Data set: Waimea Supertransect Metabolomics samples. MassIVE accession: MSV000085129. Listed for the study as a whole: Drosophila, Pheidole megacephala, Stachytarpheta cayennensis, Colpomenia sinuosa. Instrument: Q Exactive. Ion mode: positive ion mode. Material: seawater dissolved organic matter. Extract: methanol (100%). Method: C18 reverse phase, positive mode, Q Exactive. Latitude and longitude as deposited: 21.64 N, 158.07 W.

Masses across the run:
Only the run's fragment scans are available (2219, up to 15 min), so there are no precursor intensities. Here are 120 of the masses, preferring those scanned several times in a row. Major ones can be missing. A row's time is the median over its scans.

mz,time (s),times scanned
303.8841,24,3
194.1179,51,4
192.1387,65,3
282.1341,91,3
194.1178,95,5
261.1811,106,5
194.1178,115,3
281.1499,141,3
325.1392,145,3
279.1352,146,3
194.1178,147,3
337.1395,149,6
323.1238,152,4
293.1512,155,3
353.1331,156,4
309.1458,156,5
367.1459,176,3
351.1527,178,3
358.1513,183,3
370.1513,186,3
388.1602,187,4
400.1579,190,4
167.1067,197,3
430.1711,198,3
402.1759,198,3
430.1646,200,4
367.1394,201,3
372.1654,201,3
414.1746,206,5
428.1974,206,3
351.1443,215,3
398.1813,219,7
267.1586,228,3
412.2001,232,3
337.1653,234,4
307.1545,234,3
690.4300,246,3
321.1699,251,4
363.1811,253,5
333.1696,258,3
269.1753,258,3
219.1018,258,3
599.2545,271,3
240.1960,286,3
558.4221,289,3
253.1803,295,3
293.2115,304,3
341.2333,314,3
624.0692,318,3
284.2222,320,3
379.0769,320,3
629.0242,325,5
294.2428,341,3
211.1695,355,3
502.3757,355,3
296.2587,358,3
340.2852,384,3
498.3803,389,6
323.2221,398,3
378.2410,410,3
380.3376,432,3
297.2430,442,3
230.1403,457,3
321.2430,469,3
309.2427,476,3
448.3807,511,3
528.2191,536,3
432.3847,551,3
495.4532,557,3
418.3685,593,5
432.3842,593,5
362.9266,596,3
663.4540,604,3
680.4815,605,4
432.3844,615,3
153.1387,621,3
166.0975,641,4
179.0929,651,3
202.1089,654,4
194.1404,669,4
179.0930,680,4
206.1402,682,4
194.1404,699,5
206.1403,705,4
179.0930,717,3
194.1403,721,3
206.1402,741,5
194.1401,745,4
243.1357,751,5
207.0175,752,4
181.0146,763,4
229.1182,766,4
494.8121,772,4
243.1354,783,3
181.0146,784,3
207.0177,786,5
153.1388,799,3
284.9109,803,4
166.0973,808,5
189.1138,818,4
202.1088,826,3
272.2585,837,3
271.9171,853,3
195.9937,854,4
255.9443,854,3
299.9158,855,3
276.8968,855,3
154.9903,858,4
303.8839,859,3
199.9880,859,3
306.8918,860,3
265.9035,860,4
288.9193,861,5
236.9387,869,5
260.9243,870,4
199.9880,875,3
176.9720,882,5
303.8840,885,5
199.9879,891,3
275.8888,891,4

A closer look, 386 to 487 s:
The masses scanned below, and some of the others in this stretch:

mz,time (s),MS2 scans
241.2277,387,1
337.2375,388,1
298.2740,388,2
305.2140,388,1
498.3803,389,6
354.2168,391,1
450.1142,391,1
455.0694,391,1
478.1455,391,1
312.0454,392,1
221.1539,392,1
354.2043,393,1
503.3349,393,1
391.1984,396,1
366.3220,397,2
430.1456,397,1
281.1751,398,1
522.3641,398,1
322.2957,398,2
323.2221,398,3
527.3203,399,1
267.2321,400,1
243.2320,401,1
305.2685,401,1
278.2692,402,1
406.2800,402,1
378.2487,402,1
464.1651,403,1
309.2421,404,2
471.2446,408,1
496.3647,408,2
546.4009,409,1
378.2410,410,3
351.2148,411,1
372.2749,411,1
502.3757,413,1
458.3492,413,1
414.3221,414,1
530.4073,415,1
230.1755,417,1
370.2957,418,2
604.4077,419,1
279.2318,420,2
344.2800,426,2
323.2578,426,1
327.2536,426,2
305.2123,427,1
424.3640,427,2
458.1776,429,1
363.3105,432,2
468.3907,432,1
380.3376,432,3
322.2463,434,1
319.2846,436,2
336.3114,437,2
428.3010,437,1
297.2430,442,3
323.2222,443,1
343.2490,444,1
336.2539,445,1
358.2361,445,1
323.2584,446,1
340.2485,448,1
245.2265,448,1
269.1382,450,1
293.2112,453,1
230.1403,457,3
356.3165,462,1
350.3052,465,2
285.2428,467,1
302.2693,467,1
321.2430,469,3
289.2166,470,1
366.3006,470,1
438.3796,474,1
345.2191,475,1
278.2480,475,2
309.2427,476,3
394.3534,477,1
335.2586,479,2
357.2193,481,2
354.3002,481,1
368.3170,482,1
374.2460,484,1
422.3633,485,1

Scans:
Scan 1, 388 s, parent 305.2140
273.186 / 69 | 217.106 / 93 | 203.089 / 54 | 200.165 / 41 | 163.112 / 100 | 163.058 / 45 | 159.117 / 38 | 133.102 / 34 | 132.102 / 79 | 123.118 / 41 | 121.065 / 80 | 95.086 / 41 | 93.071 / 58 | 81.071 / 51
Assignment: By mass alone: 95.086 C7H11+, 93.071 C7H9+, 81.071 C6H9+.

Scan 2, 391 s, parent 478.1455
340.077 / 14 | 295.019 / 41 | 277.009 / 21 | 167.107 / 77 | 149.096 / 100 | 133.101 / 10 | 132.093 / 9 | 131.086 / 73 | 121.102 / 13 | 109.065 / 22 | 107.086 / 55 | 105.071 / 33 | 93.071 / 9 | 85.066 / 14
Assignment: By mass alone: 131.086 C10H11+, 121.102 C9H13+, 109.065 C7H9O+, 107.086 C8H11+, 105.071 C8H9+, 93.071 C7H9+, 85.066 C5H9O+.

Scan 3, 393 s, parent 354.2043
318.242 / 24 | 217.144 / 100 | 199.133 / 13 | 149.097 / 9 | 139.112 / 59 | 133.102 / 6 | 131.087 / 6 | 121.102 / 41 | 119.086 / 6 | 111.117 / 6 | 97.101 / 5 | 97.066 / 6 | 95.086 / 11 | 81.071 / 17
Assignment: By mass alone: 149.097 C10H13O+, 139.112 C9H15O+, 133.102 C10H13+, 121.102 C9H13+, 119.086 C9H11+, 111.117 C8H15+, 97.101 C7H13+, 97.066 C6H9O+, 95.086 C7H11+, 81.071 C6H9+.

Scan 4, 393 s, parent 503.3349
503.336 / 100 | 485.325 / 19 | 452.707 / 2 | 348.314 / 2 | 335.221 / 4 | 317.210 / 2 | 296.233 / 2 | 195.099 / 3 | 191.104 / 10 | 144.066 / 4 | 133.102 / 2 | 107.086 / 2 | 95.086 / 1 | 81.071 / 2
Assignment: Ion formula probably C28H48NaO6+. Confidence 0.81.
Peaks: m/z 81.071 C6H9+ | m/z 95.086 C7H11+ | m/z 107.086 C8H11+ | m/z 133.102 C10H13+ | m/z 191.104 C10H16NaO2+ | m/z 195.099 C9H16NaO3+ | m/z 317.210 C18H30NaO3+ | m/z 335.221 C18H32NaO4+ | m/z 485.325 C28H46NaO5+ (loss of H2O) | m/z 503.336 precursor

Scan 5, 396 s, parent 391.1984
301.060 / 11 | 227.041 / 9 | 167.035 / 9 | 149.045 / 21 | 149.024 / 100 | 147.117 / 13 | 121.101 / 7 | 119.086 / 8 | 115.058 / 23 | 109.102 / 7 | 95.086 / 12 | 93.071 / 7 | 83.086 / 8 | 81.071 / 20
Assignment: Formula candidates: C19H27N4O5+ 0.13. By mass alone: 149.045 C5H9O5+, 147.117 C11H15+, 121.101 C9H13+, 119.086 C9H11+, 109.102 C8H13+, 95.086 C7H11+, 93.071 C7H9+, 83.086 C6H11+, 81.071 C6H9+.

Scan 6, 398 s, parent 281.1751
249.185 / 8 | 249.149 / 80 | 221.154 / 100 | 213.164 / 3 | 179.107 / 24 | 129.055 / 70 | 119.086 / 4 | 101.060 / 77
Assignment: C16H25O4+; most likely C16H24O4 as [M+H]+. No structure assigned. Confidence 0.77.
Peaks: m/z 101.060 C5H9O2+ | m/z 119.086 C9H11+ | m/z 129.055 C6H9O3+ | m/z 179.107 C11H15O2+ | m/z 221.154 C14H21O2+ (loss of C2H4O2) | m/z 249.149 C15H21O3+ (loss of CH4O)

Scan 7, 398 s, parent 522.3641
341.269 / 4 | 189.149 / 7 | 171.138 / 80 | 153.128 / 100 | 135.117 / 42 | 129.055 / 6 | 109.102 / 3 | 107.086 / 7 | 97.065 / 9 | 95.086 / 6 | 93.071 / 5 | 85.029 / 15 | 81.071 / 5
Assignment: Likely Rha-C10-C10, CCCCCCCC(CC(=O)O)OC(=O)CC(CCCCCCC)OC1OC(C)C(O)C(O)C1O or a close isomer (C26H48O9, [M+NH4]+). Confidence 0.76. Class: Fatty Acyls.
Peaks: m/z 81.071 C6H9+ | m/z 85.029 C4H5O2+ | m/z 93.071 C7H9+ | m/z 95.086 C7H11+ | m/z 97.065 C6H9O+ | m/z 107.086 C8H11+ | m/z 129.055 C6H9O3+ | m/z 135.117 C10H15+ | m/z 153.128 C10H17O+ | m/z 171.138 C10H19O2+ | m/z 189.149 C10H21O3+

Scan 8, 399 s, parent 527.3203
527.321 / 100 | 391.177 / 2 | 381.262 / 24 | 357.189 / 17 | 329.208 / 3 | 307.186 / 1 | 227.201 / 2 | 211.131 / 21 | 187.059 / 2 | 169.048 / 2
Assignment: Elutes with scan 7, and the two masses fit one molecule, C26H48O9, as [M+NH4]+ there and [M+Na]+ here. Likely Rha-C10-C10, CCCCCCCC(CC(=O)O)OC(=O)CC(CCCCCCC)OC1OC(C)C(O)C(O)C1O or a close isomer (C26H48O9, [M+Na]+). Confidence 0.79. Class: Fatty Acyls.
Peaks: m/z 169.048 C6H10NaO4+ | m/z 187.059 C6H12NaO5+ | m/z 211.131 C10H20NaO3+ | m/z 227.201 C14H27O2+ | m/z 357.189 C16H30NaO7+ | m/z 381.262 C20H38NaO5+ | m/z 527.321 precursor

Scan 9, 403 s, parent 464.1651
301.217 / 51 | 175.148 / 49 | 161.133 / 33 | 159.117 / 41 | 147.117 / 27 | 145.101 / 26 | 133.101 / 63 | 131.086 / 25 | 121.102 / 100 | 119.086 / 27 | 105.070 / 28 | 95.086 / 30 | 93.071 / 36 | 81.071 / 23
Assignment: By mass alone: 161.133 C12H17+, 159.117 C12H15+, 147.117 C11H15+, 145.101 C11H13+, 133.101 C10H13+, 131.086 C10H11+, 121.102 C9H13+, 119.086 C9H11+, 105.070 C8H9+, 95.086 C7H11+, 93.071 C7H9+, 81.071 C6H9+.

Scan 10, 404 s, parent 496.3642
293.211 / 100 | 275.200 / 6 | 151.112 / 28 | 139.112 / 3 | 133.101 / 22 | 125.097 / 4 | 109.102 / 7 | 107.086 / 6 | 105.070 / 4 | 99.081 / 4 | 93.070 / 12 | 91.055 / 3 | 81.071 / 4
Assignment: Ion formula probably C28H50NO6+. This ion alone may not settle the call. Confidence 0.52.
Peaks: m/z 81.071 C6H9+ | m/z 93.070 C7H9+ | m/z 99.081 C6H11O+ | m/z 107.086 C8H11+ | m/z 109.102 C8H13+ | m/z 133.101 C10H13+ | m/z 151.112 C10H15O+ | m/z 293.211 C18H29O3+

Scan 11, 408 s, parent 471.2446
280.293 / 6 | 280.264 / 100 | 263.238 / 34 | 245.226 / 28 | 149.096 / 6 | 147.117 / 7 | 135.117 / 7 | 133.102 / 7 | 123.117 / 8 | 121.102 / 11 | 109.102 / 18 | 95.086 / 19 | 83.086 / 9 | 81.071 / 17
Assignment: By mass alone: 149.096 C10H13O+, 147.117 C11H15+, 135.117 C10H15+, 133.102 C10H13+, 123.117 C9H15+, 121.102 C9H13+, 109.102 C8H13+, 95.086 C7H11+, 83.086 C6H11+, 81.071 C6H9+.

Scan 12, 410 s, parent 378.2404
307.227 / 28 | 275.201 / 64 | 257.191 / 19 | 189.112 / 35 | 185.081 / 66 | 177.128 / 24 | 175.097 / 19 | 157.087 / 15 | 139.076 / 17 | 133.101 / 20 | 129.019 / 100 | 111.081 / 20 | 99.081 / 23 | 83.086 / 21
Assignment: Formula candidates: C18H37NO5P+ 0.49. By mass alone: 157.087 C8H13O3+, 133.101 C10H13+, 111.081 C7H11O+, 99.081 C6H11O+, 83.086 C6H11+.

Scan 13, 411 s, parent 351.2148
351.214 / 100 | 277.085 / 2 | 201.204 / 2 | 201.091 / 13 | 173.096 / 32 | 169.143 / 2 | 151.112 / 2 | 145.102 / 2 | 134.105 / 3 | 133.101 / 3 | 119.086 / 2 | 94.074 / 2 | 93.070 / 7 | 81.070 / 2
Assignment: By mass alone: 151.112 C10H15O+, 145.102 C11H13+, 133.101 C10H13+, 119.086 C9H11+, 93.070 C7H9+.

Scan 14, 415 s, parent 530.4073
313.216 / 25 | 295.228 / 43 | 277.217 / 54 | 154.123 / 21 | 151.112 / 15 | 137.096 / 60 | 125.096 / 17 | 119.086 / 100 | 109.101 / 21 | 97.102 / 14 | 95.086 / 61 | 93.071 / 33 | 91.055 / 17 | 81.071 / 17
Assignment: Formula candidates: C29H56NO7+ 0.16. By mass alone: 151.112 C10H15O+, 137.096 C9H13O+, 125.096 C8H13O+, 119.086 C9H11+, 109.101 C8H13+, 97.102 C7H13+, 95.086 C7H11+, 93.071 C7H9+, 91.055 C7H7+, 81.071 C6H9+. Often a marker: 91.055 (benzyl or tropylium); isomers are possible.

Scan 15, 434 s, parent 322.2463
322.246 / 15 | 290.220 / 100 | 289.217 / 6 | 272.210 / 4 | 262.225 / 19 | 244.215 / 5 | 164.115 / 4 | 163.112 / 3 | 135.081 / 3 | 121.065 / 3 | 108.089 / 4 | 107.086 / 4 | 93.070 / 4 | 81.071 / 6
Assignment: Losses from the precursor: CH4O to 290.220, C2H4O2 to 262.225. By mass alone: 81.071 C6H9+.

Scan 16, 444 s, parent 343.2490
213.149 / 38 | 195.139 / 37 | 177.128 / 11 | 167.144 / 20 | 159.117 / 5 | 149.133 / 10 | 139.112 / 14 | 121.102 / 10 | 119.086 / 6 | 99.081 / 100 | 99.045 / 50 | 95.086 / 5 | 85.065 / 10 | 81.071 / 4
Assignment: Ion formula probably C19H35O5+. This ion alone may not settle the call. Confidence 0.78.
Peaks: m/z 81.071 C6H9+ | m/z 85.065 C5H9O+ | m/z 95.086 C7H11+ | m/z 99.045 C5H7O2+ | m/z 99.081 C6H11O+ | m/z 119.086 C9H11+ | m/z 121.102 C9H13+ | m/z 139.112 C9H15O+ | m/z 149.133 C11H17+ | m/z 159.117 C12H15+ | m/z 167.144 C11H19O+ | m/z 177.128 C12H17O+ | m/z 195.139 C12H19O2+ | m/z 213.149 C12H21O3+

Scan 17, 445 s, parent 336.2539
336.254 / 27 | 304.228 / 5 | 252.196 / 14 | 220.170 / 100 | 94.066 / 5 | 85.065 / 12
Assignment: C20H34NO3+; most likely C20H33NO3 as [M+H]+. No structure assigned. Confidence 0.72.
Peaks: m/z 85.065 C5H9O+ | m/z 94.066 C6H8N+ | m/z 220.170 C14H22NO+ | m/z 252.196 C15H26NO2+ (loss of C5H8O) | m/z 304.228 C19H30NO2+ (loss of CH4O) | m/z 336.254 precursor

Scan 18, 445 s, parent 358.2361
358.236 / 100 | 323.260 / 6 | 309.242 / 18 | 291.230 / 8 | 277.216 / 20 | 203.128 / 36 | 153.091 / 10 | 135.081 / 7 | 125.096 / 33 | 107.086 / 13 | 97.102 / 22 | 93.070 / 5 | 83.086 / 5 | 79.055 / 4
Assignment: Comes out with scan 17, and the two masses fit one molecule, C20H33NO3, as [M+H]+ there and [M+Na]+ here. The ion is then C20H33NNaO3+.
Peaks: m/z 79.055 C6H7+ | m/z 83.086 C6H11+ | m/z 93.070 C7H9+ | m/z 97.102 C7H13+ | m/z 107.086 C8H11+ | m/z 125.096 C8H13O+ | m/z 135.081 C9H11O+ | m/z 153.091 C9H13O2+ | m/z 277.216 C16H30NaO2+ (loss of C4H3NO) | m/z 291.230 C17H32NaO2+ (loss of C3HNO) | m/z 358.236 precursor

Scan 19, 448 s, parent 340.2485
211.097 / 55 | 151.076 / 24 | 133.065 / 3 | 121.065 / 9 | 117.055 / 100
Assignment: The ion is C19H34NO4+. Confidence 1.00. Class: Benzene and substituted derivatives.
Peaks: m/z 117.055 C5H9O3+ | m/z 121.065 C8H9O+ | m/z 151.076 C9H11O2+ | m/z 211.097 C11H15O4+

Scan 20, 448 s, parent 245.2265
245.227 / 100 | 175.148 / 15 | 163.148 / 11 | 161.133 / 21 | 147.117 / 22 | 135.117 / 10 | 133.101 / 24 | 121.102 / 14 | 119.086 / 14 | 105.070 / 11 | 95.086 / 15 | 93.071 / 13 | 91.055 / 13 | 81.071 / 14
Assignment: The ion is C18H29+. Confidence 1.00.
Peaks: m/z 81.071 C6H9+ | m/z 91.055 C7H7+ | m/z 93.071 C7H9+ | m/z 95.086 C7H11+ | m/z 105.070 C8H9+ | m/z 119.086 C9H11+ | m/z 121.102 C9H13+ | m/z 133.101 C10H13+ | m/z 135.117 C10H15+ | m/z 147.117 C11H15+ (loss of C7H14) | m/z 161.133 C12H17+ (loss of C6H12) | m/z 163.148 C12H19+ (loss of C6H10) | m/z 175.148 C13H19+ (loss of C5H10) | m/z 245.227 precursor

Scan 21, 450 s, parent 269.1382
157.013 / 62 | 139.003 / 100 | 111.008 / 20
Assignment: C14H21O5+; most likely C14H20O5 as [M+H]+. No structure assigned. Confidence 0.94. Class: Furans.
Peaks: m/z 111.008 C5H3O3+ | m/z 157.013 C6H5O5+

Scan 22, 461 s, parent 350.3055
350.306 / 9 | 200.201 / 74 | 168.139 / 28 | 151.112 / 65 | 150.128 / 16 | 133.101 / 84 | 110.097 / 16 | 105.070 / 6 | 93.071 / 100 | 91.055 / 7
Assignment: The ion is C22H40NO2+. Confidence 0.99.
Peaks: m/z 91.055 C7H7+ | m/z 93.071 C7H9+ | m/z 105.070 C8H9+ | m/z 110.097 C7H12N+ | m/z 133.101 C10H13+ | m/z 150.128 C10H16N+ | m/z 151.112 C10H15O+ | m/z 168.139 C10H18NO+ | m/z 200.201 C12H26NO+ | m/z 350.306 precursor

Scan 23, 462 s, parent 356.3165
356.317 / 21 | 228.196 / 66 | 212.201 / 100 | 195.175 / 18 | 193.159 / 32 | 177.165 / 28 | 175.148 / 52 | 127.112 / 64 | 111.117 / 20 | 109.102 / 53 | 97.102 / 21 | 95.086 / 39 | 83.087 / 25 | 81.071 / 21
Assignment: The ion is C21H42NO3+. Confidence 0.94.
Peaks: m/z 81.071 C6H9+ | m/z 83.087 C6H11+ | m/z 95.086 C7H11+ | m/z 97.102 C7H13+ | m/z 109.102 C8H13+ | m/z 111.117 C8H15+ | m/z 127.112 C8H15O+ | m/z 175.148 C13H19+ | m/z 177.165 C13H21+ | m/z 193.159 C13H21O+ | m/z 195.175 C13H23O+ | m/z 212.201 C13H26NO+ | m/z 228.196 C13H26NO2+ | m/z 356.317 precursor

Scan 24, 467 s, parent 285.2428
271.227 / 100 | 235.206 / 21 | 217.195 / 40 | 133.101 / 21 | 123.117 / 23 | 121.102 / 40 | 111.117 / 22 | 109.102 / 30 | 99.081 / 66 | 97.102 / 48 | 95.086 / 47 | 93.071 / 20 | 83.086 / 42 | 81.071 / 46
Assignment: C17H33O3+; most likely C17H32O3 as [M+H]+. No structure assigned. Confidence 0.89.
Peaks: m/z 81.071 C6H9+ | m/z 83.086 C6H11+ | m/z 93.071 C7H9+ | m/z 95.086 C7H11+ | m/z 97.102 C7H13+ | m/z 99.081 C6H11O+ | m/z 109.102 C8H13+ | m/z 111.117 C8H15+ | m/z 121.102 C9H13+ | m/z 123.117 C9H15+ | m/z 133.101 C10H13+ | m/z 217.195 C16H25+ | m/z 235.206 C16H27O+ | m/z 271.227 C16H31O3+ (loss of CH2)
Chance of each structure for C17H32O3 [M+H]+: 10% methyl 12-oxohexadecanoate, CCCCC(=O)CCCCCCCCCCC(=O)OC | 3% methyl 11-oxohexadecanoate, CCCCCC(=O)CCCCCCCCCC(=O)OC | 87% something else

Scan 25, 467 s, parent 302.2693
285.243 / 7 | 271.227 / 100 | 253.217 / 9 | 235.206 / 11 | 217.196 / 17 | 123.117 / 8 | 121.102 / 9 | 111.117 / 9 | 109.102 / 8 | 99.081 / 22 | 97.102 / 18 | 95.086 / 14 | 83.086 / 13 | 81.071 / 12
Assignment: Comes out with scan 24, and together they fit one molecule, C17H32O3, as [M+H]+ there and [M+NH4]+ here. That would make the ion C17H36NO3+.
Peaks: m/z 81.071 C6H9+ | m/z 83.086 C6H11+ | m/z 95.086 C7H11+ | m/z 97.102 C7H13+ | m/z 99.081 C6H11O+ | m/z 109.102 C8H13+ | m/z 111.117 C8H15+ | m/z 121.102 C9H13+ | m/z 123.117 C9H15+ | m/z 217.196 C16H25+ | m/z 235.206 C16H27O+ | m/z 253.217 C16H29O2+ | m/z 271.227 C16H31O3+ (loss of CH5N) | m/z 285.243 C17H33O3+ (loss of NH3)

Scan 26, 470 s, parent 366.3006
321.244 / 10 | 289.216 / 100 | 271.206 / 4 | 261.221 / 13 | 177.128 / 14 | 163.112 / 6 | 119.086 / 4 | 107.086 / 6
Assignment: The ion is C22H40NO3+. Confidence 1.00.
Peaks: m/z 107.086 C8H11+ | m/z 163.112 C11H15O+ | m/z 177.128 C12H17O+ | m/z 271.206 C19H27O+ | m/z 289.216 C19H29O2+ | m/z 321.244 C20H33O3+ (loss of C2H7N)

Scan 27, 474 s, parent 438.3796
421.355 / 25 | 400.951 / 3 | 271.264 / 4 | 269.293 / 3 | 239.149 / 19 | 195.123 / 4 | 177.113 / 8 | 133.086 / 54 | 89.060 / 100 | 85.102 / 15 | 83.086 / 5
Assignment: C23H52NO6+; most likely C23H48O6 as [M+NH4]+. No structure assigned. Confidence 0.97. Class: Organooxygen compounds.
Peaks: m/z 83.086 C6H11+ | m/z 85.102 C6H13+ | m/z 421.355 C23H49O6+ (loss of NH3)

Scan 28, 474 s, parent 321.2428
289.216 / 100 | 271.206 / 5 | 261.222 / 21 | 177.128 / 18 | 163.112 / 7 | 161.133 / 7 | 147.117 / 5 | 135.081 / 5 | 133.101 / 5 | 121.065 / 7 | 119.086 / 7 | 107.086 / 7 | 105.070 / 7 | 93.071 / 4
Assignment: The ion is C20H33O3+. Confidence 1.00.
Peaks: m/z 93.071 C7H9+ | m/z 105.070 C8H9+ | m/z 107.086 C8H11+ | m/z 119.086 C9H11+ | m/z 121.065 C8H9O+ | m/z 133.101 C10H13+ | m/z 135.081 C9H11O+ | m/z 147.117 C11H15+ | m/z 161.133 C12H17+ | m/z 163.112 C11H15O+ | m/z 177.128 C12H17O+ | m/z 261.222 C18H29O+ (loss of C2H4O2) | m/z 271.206 C19H27O+ | m/z 289.216 C19H29O2+ (loss of CH4O)

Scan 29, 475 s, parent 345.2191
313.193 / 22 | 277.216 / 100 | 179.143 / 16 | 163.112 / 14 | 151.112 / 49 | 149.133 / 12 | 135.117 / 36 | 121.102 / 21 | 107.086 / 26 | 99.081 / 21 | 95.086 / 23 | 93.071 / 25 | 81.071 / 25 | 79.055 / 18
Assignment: Formula candidates: C18H34O4P+ 0.24; C20H34KO2+ 0.12. Losses from the precursor: CH4O to 313.193. By mass alone: 149.133 C11H17+, 135.117 C10H15+, 121.102 C9H13+, 107.086 C8H11+, 99.081 C6H11O+, 95.086 C7H11+, 93.071 C7H9+, 81.071 C6H9+, 79.055 C6H7+.

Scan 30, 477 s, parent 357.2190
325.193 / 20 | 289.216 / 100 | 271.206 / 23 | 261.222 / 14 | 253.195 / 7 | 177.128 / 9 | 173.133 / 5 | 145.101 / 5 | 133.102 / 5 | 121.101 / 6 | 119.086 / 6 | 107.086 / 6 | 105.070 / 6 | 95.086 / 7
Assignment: Formula candidates: C19H34O4P+ 0.27; C21H29N2O3+ 0.12. Losses from the precursor: CH4O to 325.193. By mass alone: 145.101 C11H13+, 121.101 C9H13+, 119.086 C9H11+, 107.086 C8H11+, 105.070 C8H9+, 95.086 C7H11+.

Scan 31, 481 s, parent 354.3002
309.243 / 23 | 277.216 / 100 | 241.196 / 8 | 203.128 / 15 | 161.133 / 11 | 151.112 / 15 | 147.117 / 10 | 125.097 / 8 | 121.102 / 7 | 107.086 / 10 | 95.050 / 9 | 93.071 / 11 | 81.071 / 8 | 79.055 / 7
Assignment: A weak lead: FA 21:3;O, C21H36O3, [M+NH4]+. Confidence 0.61.
Peaks: m/z 79.055 C6H7+ | m/z 81.071 C6H9+ | m/z 93.071 C7H9+ | m/z 95.050 C6H7O+ | m/z 107.086 C8H11+ | m/z 121.102 C9H13+ | m/z 125.097 C8H13O+ | m/z 147.117 C11H15+ | m/z 151.112 C10H15O+ | m/z 161.133 C12H17+ | m/z 241.196 C18H25+ | m/z 277.216 C18H29O2+ | m/z 309.243 C19H33O3+ (loss of C2H7N)

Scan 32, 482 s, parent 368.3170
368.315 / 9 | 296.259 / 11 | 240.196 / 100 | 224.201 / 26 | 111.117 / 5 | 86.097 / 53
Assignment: The ion is C22H42NO3+. Confidence 0.99.
Peaks: m/z 86.097 C5H12N+ | m/z 111.117 C8H15+ | m/z 224.201 C14H26NO+ | m/z 240.196 C14H26NO2+ | m/z 296.259 C18H34NO2+ (loss of C4H8O) | m/z 368.315 precursor

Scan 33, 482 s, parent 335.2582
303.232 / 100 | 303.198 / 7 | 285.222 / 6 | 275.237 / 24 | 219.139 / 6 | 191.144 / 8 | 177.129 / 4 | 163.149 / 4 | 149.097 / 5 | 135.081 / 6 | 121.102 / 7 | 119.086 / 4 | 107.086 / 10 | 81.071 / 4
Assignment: C21H35O3+; most likely C21H34O3 as [M+H]+. No structure assigned.

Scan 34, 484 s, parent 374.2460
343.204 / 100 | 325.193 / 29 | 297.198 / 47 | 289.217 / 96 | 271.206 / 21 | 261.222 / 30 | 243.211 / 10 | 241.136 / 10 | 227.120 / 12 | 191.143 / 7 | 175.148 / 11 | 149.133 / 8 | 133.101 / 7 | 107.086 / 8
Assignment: Formula candidates: C19H37NO4P+ 0.19. Losses from the precursor: CH5N to 343.204. By mass alone: 149.133 C11H17+, 133.101 C10H13+, 107.086 C8H11+.

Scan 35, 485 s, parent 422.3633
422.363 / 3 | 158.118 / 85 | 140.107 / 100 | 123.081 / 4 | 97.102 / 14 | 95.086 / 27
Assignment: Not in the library, but it fragments like FA 18:1 amide of gamma-aminobutyric acid offset by +54.0470 = +C4H6. Ion C26H48NO3+, neutral C26H47NO3. The formula is firmer than the structure.
Peaks: m/z 95.086 C7H11+ | m/z 97.102 C7H13+ | m/z 123.081 C8H11O+ | m/z 140.107 C8H14NO+ | m/z 158.118 C8H16NO2+ | m/z 422.363 precursor

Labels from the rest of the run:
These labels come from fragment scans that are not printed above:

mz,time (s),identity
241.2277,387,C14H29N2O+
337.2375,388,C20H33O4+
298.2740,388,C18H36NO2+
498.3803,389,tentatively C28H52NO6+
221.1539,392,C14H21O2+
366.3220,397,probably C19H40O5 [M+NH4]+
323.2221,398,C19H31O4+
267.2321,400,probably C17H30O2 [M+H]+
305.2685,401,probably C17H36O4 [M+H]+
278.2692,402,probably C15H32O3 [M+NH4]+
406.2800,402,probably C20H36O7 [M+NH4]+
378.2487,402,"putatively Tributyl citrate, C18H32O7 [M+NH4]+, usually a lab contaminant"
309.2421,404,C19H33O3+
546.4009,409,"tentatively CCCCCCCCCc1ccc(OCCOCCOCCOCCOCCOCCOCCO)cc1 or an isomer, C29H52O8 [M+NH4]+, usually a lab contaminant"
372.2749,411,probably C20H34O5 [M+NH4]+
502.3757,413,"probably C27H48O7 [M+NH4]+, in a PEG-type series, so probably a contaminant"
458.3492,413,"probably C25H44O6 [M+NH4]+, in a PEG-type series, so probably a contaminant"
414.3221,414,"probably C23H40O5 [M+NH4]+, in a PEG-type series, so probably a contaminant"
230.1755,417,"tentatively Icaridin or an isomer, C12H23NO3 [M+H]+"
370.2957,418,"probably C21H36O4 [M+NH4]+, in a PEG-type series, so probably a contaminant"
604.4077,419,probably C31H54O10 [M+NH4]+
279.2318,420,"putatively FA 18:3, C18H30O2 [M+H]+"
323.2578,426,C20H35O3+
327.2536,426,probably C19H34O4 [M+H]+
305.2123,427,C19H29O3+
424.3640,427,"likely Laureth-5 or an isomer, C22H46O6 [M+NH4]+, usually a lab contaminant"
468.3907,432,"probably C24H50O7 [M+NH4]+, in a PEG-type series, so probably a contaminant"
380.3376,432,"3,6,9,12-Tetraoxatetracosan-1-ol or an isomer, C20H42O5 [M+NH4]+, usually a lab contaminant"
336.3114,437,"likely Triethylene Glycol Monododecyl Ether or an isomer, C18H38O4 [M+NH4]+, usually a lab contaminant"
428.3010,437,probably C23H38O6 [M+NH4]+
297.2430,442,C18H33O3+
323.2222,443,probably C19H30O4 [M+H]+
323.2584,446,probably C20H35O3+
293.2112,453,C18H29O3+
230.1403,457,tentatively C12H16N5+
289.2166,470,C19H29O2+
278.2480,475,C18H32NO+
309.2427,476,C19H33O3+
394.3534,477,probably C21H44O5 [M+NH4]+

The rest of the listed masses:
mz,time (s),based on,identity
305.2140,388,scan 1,unlabelled
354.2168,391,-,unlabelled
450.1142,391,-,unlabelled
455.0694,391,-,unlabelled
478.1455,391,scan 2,unlabelled
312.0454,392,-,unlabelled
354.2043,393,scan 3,unlabelled
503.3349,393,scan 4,tentatively C28H48NaO6+
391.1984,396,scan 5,unlabelled
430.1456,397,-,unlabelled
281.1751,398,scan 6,probably C16H24O4 [M+H]+
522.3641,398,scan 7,"likely Rha-C10-C10 or an isomer, C26H48O9 [M+NH4]+"
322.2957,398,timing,probably [M+NH4]+ of the molecule that gives 305.2685 (C17H36O4)
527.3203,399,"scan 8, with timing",probably [M+Na]+ of the molecule that gives 522.3641 (likely Rha-C10-C10 or an isomer)
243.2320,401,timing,probably [M+H-H2O]+ of the molecule that gives 278.2692 (C15H32O3)
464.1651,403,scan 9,unlabelled
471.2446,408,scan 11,unlabelled
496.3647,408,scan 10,tentatively C28H50NO6+
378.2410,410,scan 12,unlabelled
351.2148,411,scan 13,unlabelled
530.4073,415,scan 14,unlabelled
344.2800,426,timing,probably [M+NH4]+ of the molecule that gives 327.2536 (C19H34O4)
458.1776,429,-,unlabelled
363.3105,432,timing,"probably [M+H]+ of the molecule that gives 380.3376 (3,6,9,12-Tetraoxatetracosan-1-ol or an isomer), usually a lab contaminant"
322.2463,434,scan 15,unlabelled
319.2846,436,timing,"probably [M+H]+ of the molecule that gives 336.3114 (likely Triethylene Glycol Monododecyl Ether or an isomer), usually a lab contaminant"
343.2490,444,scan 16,tentatively C19H35O5+
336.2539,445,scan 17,probably C20H33NO3 [M+H]+
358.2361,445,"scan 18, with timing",probably [M+Na]+ of the molecule that gives 336.2539 (C20H33NO3)
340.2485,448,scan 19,C19H34NO4+
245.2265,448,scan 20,C18H29+
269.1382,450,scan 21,probably C14H20O5 [M+H]+
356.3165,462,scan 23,C21H42NO3+
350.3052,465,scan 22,C22H40NO2+
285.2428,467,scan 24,probably C17H32O3 [M+H]+
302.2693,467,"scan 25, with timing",probably [M+NH4]+ of the molecule that gives 285.2428 (C17H32O3)
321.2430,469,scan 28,C20H33O3+
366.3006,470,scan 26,C22H40NO3+
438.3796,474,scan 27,probably C23H48O6 [M+NH4]+
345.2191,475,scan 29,unlabelled
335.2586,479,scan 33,probably C21H34O3 [M+H]+
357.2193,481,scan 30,unlabelled
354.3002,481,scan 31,"tentatively FA 21:3;O, C21H36O3 [M+NH4]+"
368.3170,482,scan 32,C22H42NO3+
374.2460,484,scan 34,unlabelled
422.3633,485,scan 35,C26H48NO3+

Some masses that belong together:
- At 398 s, 2 masses probably come from one molecule, likely Rha-C10-C10 or an isomer (C26H48O9): 522.3641 [M+NH4]+ and 527.3203 [M+Na]+.
- At 401 s, 2 masses probably come from one molecule, C17H36O4: 305.2685 [M+H]+ and 322.2957 [M+NH4]+.
- At 402 s, 2 masses probably come from one molecule, C15H32O3: 278.2692 [M+NH4]+ and 243.2320 [M+H-H2O]+.
- At 426 s, 2 masses probably come from one molecule, C19H34O4: 327.2536 [M+H]+ and 344.2800 [M+NH4]+.
- At 432 s, 2 masses probably come from one molecule, 3,6,9,12-Tetraoxatetracosan-1-ol or an isomer (C20H42O5), usually a lab contaminant: 380.3376 [M+NH4]+ and 363.3105 [M+H]+.
- At 437 s, 2 masses probably come from one molecule, likely Triethylene Glycol Monododecyl Ether or an isomer (C18H38O4), usually a lab contaminant: 336.3114 [M+NH4]+ and 319.2846 [M+H]+.
- At 445 s, 2 masses probably come from one molecule, C20H33NO3: 336.2539 [M+H]+ and 358.2361 [M+Na]+.
- At 467 s, 2 masses probably come from one molecule, C17H32O3: 285.2428 [M+H]+ and 302.2693 [M+NH4]+.